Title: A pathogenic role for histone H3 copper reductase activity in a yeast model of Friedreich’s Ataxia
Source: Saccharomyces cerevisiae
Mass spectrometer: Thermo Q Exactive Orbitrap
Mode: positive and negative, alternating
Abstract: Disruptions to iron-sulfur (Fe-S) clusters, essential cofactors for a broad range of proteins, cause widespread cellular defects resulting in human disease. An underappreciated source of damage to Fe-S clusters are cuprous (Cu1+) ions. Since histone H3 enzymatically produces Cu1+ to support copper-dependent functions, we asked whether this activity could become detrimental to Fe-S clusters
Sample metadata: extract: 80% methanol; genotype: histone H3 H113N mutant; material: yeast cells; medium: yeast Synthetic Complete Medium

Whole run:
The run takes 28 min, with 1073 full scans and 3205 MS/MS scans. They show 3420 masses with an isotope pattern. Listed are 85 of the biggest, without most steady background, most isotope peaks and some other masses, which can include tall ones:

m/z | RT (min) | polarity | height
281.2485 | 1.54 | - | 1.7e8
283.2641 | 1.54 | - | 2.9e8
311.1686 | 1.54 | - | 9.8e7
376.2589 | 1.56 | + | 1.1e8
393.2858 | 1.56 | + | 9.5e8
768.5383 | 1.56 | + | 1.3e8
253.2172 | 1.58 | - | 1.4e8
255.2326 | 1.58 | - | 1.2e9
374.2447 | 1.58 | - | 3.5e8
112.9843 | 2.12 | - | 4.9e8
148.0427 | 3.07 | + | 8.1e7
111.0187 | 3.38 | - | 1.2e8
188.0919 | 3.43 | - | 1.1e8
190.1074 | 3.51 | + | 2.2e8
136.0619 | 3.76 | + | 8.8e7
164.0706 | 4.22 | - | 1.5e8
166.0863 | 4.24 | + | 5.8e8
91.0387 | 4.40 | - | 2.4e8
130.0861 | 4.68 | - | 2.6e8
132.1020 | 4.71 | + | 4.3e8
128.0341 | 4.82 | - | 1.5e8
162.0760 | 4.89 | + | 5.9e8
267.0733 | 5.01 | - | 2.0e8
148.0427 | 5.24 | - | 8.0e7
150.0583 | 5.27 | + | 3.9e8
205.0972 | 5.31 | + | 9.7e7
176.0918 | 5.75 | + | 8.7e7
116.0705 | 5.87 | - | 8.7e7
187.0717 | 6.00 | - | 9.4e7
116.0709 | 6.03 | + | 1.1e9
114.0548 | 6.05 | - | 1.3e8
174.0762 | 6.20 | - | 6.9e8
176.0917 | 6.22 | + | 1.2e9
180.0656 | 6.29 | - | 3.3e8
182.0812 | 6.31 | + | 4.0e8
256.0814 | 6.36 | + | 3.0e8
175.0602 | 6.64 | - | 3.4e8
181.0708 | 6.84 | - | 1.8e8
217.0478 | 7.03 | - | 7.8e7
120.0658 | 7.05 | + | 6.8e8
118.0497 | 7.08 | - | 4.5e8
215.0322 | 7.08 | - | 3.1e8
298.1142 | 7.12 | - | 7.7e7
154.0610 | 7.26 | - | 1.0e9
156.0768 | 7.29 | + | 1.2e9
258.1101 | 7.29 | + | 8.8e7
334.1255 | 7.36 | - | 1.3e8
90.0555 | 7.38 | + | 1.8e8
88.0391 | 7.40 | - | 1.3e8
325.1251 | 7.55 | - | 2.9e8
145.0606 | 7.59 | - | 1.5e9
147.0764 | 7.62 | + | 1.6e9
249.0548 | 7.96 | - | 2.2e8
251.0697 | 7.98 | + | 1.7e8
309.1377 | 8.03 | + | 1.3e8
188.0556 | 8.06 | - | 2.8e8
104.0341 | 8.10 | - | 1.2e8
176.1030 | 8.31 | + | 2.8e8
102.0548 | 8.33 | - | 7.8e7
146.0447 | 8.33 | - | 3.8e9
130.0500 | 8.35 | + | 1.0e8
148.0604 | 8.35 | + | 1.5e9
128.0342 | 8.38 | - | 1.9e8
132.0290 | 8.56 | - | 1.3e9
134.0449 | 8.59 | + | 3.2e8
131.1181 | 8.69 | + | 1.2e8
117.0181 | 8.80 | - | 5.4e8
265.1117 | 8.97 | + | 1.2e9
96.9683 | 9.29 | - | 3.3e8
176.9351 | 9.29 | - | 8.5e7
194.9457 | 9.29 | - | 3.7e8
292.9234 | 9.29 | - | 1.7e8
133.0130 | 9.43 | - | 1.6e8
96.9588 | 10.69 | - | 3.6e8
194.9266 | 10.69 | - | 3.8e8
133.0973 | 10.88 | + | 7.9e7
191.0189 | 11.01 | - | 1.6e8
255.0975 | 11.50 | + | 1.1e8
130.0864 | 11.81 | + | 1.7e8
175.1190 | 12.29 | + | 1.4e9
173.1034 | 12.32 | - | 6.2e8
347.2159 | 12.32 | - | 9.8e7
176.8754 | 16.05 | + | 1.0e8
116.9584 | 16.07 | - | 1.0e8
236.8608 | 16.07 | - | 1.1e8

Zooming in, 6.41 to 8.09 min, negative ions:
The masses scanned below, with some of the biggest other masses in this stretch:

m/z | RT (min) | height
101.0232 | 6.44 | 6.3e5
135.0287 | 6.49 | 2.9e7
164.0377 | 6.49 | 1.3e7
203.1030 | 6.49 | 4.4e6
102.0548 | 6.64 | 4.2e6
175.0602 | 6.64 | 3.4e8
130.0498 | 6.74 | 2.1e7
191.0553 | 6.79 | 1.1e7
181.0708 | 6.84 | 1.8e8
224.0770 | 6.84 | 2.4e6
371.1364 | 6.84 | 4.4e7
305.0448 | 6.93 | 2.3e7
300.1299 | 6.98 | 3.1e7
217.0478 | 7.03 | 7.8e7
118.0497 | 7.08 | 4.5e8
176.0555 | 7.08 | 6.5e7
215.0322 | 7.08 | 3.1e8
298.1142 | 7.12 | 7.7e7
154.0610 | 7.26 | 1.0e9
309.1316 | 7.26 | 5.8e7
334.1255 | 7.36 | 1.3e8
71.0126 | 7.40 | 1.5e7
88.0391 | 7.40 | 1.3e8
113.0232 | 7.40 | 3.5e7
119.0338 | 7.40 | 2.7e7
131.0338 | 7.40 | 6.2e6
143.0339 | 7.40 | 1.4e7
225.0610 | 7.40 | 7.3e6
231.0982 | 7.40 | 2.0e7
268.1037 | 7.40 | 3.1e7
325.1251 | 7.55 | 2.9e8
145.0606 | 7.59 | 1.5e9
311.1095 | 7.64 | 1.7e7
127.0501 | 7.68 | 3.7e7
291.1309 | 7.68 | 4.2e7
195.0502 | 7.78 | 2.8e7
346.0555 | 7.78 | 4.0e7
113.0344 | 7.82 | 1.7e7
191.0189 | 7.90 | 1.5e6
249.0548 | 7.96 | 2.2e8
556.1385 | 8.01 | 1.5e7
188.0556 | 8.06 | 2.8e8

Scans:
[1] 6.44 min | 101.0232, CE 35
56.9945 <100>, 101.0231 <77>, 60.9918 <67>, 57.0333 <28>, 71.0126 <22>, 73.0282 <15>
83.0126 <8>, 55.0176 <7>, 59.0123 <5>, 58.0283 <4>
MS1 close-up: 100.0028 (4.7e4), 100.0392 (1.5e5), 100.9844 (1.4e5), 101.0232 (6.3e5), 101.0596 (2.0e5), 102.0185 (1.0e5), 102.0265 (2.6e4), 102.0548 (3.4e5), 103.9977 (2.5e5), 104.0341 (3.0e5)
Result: Precursor loses CO to 73.0282, CH2O to 71.0126, CO2 to 57.0333. No confident formula. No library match.

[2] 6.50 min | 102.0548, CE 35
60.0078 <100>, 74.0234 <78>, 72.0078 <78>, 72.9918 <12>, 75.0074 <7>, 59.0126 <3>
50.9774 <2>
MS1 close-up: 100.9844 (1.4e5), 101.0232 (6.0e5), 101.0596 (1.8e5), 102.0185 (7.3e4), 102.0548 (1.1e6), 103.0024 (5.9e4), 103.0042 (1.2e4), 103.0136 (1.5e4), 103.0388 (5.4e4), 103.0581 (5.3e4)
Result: Precursor loses C2H4 to 74.0234, C3H6 to 60.0078. No confident formula. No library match.

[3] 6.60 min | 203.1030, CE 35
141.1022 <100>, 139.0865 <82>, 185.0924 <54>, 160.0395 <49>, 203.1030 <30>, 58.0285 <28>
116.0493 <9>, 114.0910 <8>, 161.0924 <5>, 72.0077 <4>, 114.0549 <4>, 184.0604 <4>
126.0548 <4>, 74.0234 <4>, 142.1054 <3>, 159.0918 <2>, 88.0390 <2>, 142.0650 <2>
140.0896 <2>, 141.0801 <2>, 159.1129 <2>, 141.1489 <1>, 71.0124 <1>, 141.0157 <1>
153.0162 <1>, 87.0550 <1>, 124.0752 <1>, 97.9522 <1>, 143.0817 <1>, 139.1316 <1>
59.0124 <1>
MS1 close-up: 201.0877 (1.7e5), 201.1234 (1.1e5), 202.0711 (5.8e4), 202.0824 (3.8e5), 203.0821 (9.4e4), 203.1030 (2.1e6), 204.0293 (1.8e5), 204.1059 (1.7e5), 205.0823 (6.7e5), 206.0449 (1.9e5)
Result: Precursor loses H2O to 185.0924, CH2O2 + H2O to 139.0865. No confident formula. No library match.

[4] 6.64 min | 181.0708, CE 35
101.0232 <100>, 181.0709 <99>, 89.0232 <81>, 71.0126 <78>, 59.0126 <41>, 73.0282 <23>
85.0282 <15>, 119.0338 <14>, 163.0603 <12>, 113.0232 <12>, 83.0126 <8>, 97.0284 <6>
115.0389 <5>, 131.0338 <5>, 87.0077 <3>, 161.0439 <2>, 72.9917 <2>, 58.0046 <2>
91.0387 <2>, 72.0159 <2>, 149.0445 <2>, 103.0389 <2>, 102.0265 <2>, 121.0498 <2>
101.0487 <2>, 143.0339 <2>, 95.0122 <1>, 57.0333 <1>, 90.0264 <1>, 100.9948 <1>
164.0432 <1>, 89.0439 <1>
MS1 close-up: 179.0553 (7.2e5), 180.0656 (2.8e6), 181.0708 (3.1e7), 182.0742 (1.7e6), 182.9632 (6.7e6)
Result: Tentative composition C6H13O6-. This spectrum alone may not be enough to confirm it.

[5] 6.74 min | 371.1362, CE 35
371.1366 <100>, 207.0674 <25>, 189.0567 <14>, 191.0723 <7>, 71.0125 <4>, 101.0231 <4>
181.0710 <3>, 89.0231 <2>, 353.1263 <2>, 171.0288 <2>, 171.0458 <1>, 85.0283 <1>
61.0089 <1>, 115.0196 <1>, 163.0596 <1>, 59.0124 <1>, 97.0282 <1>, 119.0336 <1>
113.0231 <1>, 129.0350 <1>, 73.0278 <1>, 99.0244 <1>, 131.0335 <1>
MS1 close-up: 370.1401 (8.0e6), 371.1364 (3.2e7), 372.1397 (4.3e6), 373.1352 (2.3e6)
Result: Tentative composition C14H24FO10-.
Peak assignments:
181.0710 C6H13O6- (loss of C8H11FO4)
191.0723 C8H12FO4- (loss of C6H12O6)
353.1263 C14H22FO9- (loss of H2O)
371.1366 C14H24FO10- (precursor)

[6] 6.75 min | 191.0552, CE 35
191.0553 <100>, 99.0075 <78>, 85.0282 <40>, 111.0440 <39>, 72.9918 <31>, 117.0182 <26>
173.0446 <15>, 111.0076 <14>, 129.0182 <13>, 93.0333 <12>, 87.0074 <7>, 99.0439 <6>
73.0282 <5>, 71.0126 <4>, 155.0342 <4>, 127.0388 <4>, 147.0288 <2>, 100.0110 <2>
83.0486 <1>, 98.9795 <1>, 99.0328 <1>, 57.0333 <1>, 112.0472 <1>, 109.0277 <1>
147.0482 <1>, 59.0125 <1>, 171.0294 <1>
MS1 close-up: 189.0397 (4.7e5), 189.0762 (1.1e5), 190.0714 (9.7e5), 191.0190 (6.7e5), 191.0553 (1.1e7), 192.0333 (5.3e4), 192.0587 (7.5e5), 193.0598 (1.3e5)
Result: Tentative composition C7H11O6-. This spectrum alone may not be enough to confirm it.

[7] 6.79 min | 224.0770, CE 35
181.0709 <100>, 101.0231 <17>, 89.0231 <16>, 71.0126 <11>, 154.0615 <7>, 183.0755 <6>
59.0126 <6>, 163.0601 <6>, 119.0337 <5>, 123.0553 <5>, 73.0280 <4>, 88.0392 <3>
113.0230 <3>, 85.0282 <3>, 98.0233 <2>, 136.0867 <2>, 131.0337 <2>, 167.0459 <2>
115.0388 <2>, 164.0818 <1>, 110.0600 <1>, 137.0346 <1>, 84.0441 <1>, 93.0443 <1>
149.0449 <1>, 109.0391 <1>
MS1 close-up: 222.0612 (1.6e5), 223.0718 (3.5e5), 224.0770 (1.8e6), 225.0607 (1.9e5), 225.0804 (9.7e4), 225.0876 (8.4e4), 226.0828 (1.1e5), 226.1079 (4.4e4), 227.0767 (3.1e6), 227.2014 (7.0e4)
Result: C7H14NO7-; most likely C7H15NO7 as [M-H]-. No structure assigned.
Peak assignments:
181.0709 C6H13O6- (loss of HNCO)
Structure candidates, most likely first:
2-amino-3,4,5,6-tetrahydroxyhexanal, NC(C=O)C(O)C(O)C(O)CO as [M+HCOO]- 7%
OCC(O)C(O)C(O)C(O)C1(CO)NO1 as [M-H]- 3%
not listed 90%

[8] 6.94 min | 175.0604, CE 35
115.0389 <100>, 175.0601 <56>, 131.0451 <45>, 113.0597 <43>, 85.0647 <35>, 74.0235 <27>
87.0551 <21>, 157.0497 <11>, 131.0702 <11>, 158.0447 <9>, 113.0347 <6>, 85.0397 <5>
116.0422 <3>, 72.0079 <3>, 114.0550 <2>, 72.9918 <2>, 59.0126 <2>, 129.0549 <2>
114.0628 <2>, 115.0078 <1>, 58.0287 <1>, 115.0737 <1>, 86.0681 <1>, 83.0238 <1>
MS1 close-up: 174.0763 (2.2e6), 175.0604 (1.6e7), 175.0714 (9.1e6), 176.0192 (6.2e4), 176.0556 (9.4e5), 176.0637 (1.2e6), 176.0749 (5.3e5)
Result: Tentative composition C7H11O5-. This spectrum alone may not be enough to confirm it.

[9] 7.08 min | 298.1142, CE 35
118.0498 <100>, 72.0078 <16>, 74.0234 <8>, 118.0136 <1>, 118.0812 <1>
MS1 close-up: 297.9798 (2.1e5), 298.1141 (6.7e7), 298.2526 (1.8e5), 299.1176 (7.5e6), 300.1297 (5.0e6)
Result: Precursor loses C6H12O6 to 118.0498. No confident formula. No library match.

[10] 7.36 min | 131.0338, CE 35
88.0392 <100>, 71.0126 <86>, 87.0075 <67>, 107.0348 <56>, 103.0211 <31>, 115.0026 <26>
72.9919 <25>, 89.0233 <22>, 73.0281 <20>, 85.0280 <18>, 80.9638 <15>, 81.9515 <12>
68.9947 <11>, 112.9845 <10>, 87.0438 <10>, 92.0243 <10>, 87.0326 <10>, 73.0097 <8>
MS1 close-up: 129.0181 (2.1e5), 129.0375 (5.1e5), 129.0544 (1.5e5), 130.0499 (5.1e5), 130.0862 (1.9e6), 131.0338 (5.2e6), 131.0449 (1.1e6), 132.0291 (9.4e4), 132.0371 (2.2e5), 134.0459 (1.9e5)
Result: Precursor loses C2H2O to 89.0233, CH2O2 to 85.0280, C2H4O2 to 71.0126. Fragments with one fitting formula: 107.0348 C3H7O4-. No confident formula. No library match.

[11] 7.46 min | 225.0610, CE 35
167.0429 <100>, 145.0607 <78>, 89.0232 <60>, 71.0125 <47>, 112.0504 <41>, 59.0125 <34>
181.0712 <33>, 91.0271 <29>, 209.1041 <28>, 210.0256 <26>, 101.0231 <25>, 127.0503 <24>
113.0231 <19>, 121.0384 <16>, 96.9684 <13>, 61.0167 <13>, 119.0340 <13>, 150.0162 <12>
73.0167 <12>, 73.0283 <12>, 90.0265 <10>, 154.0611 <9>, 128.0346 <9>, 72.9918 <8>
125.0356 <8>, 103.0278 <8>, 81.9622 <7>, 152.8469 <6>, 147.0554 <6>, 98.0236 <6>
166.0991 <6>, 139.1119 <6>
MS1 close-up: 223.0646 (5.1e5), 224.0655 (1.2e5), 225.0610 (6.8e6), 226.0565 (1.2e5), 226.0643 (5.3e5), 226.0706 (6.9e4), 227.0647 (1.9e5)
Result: Tentative composition C7H13O8-. Much of the strong signal is not assigned to this ion.

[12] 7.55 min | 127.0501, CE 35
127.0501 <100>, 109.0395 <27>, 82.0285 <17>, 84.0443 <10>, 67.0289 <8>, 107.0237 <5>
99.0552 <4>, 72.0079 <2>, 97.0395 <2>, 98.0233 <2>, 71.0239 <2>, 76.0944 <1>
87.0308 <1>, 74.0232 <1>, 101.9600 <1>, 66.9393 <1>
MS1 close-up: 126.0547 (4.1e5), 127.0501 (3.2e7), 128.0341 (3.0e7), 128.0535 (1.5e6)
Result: Precursor loses H2O to 109.0395, HNCO to 84.0443, CH3NO to 82.0285, C2H4O2 to 67.0289. No confident formula. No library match.

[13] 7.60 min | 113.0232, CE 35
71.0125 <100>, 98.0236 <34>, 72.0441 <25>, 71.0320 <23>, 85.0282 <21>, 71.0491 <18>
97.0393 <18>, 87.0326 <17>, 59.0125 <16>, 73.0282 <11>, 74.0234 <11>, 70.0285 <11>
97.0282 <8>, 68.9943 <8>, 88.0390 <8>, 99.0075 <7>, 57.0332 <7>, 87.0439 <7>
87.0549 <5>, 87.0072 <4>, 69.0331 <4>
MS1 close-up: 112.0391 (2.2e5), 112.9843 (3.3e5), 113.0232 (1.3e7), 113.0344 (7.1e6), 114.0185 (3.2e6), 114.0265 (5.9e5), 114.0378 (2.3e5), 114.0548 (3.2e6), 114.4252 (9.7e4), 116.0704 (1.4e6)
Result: Precursor loses CO to 85.0282, C2H2O to 71.0125. No confident formula. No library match.

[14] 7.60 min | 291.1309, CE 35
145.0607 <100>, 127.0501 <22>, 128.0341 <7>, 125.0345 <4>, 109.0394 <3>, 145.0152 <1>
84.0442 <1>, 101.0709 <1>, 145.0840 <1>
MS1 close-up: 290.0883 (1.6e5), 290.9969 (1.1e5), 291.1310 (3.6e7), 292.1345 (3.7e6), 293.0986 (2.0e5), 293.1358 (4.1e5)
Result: The ion is C10H19N4O6-. This ion alone may not settle the call.

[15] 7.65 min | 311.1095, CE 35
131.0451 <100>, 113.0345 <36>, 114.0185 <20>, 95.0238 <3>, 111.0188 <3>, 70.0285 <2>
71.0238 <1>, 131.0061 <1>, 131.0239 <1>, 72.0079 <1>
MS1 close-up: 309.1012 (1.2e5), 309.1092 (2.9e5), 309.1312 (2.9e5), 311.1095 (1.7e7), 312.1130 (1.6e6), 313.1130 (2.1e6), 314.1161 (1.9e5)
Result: Precursor loses C6H12O6 to 131.0451. No confident formula. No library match.

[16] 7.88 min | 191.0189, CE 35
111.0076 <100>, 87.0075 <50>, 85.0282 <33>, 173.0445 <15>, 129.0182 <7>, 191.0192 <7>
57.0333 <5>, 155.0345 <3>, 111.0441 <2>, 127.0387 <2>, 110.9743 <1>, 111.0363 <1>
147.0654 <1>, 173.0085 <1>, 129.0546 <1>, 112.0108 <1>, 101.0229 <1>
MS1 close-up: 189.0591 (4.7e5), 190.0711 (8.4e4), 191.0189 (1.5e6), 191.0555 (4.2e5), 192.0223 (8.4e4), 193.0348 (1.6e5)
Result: Tentative composition C6H7O7-. A better scan would help confirm this.

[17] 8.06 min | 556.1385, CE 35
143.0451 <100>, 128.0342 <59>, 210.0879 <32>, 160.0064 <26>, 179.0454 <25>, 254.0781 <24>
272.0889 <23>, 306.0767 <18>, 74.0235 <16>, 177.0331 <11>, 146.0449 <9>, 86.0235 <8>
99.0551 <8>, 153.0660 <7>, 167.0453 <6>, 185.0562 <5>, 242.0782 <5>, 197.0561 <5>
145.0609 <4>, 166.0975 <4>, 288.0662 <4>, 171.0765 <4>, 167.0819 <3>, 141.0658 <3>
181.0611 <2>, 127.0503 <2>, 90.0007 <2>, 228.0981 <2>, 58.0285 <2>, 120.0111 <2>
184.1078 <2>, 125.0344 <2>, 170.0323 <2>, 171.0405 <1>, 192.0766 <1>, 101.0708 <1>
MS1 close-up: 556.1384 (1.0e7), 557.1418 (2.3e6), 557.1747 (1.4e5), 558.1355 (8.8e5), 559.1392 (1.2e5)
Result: No confident formula. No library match.

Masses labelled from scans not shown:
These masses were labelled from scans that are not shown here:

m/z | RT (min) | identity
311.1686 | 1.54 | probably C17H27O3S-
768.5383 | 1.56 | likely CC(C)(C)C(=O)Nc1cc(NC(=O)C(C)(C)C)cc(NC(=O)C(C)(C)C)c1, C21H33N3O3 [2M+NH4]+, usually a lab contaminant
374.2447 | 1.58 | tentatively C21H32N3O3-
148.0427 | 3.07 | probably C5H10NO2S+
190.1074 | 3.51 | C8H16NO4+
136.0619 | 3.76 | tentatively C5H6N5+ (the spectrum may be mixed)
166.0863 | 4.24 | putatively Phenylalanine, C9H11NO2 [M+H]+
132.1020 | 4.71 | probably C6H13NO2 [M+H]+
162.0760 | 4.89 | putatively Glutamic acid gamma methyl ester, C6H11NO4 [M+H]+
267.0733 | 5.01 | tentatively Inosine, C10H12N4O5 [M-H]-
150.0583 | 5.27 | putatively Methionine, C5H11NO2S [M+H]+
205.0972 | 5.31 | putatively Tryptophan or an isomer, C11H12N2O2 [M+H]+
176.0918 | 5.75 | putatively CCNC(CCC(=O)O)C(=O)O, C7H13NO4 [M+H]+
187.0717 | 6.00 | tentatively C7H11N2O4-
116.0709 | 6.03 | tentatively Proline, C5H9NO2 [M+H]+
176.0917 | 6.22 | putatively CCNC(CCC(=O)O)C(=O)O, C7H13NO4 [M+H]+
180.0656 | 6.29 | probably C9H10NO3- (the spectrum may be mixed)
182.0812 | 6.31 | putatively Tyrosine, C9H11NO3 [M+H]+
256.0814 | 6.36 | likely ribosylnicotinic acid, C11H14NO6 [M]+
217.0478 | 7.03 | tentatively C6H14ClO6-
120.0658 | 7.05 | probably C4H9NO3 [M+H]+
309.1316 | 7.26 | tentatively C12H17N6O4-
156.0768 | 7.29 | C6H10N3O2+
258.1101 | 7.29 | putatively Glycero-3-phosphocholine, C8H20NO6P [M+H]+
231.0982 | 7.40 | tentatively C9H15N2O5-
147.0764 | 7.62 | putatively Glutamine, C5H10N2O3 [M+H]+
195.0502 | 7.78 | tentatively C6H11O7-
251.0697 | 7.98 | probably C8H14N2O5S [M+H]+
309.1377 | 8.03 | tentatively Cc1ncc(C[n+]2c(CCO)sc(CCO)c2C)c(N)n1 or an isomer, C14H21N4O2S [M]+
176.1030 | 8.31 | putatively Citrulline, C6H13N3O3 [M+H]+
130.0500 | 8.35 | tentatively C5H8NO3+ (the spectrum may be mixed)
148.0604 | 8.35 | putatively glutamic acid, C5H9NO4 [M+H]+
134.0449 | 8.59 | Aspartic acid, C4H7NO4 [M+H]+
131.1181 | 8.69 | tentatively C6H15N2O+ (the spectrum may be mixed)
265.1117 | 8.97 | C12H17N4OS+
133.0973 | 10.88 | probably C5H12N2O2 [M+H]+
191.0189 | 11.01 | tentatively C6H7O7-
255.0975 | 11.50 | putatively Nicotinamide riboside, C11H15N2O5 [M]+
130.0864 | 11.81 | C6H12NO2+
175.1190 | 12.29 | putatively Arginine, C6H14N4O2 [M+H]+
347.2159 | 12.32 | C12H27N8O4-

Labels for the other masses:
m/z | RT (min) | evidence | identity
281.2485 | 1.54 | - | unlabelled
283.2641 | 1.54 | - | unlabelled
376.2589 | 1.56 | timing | probably [M+H]+ of the molecule that gives 768.5383 (C21H33N3O3), usually a lab contaminant
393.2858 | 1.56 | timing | probably [M+NH4]+ of the molecule that gives 768.5383 (C21H33N3O3), usually a lab contaminant
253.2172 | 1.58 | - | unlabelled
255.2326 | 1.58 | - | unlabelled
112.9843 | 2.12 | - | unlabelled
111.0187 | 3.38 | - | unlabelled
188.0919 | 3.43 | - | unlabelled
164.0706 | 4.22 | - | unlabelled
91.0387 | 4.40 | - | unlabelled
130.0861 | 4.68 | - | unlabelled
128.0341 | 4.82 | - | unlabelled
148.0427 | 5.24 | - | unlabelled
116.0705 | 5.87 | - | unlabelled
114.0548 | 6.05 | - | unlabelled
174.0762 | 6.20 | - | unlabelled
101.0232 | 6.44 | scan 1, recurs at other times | unlabelled (perhaps background, or a peak's tail)
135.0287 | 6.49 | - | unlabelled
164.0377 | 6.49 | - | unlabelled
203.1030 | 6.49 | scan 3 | unlabelled
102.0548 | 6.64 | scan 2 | unlabelled
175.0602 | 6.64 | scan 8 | tentatively C7H11O5-
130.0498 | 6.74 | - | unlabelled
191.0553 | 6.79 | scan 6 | tentatively C7H11O6-
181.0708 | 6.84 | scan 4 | tentatively C6H13O6-
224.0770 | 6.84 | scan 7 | probably C7H15NO7 [M-H]-
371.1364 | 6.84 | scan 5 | tentatively C14H24FO10-
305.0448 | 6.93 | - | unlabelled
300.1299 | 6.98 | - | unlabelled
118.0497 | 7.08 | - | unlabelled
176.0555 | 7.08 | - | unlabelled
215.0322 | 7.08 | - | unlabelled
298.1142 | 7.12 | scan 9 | unlabelled
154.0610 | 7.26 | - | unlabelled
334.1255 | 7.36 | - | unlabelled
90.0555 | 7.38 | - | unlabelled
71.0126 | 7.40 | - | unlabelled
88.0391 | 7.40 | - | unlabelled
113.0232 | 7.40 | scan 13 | unlabelled
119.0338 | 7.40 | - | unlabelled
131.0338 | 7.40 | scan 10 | unlabelled
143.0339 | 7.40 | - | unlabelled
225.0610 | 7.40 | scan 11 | tentatively C7H13O8- (the spectrum may be mixed)
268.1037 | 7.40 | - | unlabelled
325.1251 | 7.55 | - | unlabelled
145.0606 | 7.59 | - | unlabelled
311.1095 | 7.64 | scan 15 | unlabelled
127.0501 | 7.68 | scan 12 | unlabelled
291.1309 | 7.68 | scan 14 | probably C10H19N4O6-
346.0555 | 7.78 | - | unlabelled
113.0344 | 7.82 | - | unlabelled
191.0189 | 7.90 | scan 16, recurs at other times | tentatively C6H7O7- (perhaps background, or a peak's tail)
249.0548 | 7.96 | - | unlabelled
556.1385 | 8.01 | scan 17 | unlabelled
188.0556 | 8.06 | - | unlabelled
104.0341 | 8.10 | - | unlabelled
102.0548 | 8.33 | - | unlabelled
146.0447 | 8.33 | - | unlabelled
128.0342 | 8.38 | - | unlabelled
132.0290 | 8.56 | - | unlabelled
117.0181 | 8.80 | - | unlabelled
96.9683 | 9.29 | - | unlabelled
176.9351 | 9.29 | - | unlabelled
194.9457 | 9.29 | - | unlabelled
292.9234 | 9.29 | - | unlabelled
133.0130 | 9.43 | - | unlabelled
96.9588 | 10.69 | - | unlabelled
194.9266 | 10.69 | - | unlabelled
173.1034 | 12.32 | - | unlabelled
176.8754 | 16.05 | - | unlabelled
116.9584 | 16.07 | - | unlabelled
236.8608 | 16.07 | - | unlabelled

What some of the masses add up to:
- At 1.56 min, 3 masses probably come from one molecule, likely CC(C)(C)C(=O)Nc1cc(NC(=O)C(C)(C)C)cc(NC(=O)C(C)(C)C)c1 (C21H33N3O3), usually a lab contaminant: 768.5383 [2M+NH4]+, 376.2589 [M+H]+ and 393.2858 [M+NH4]+.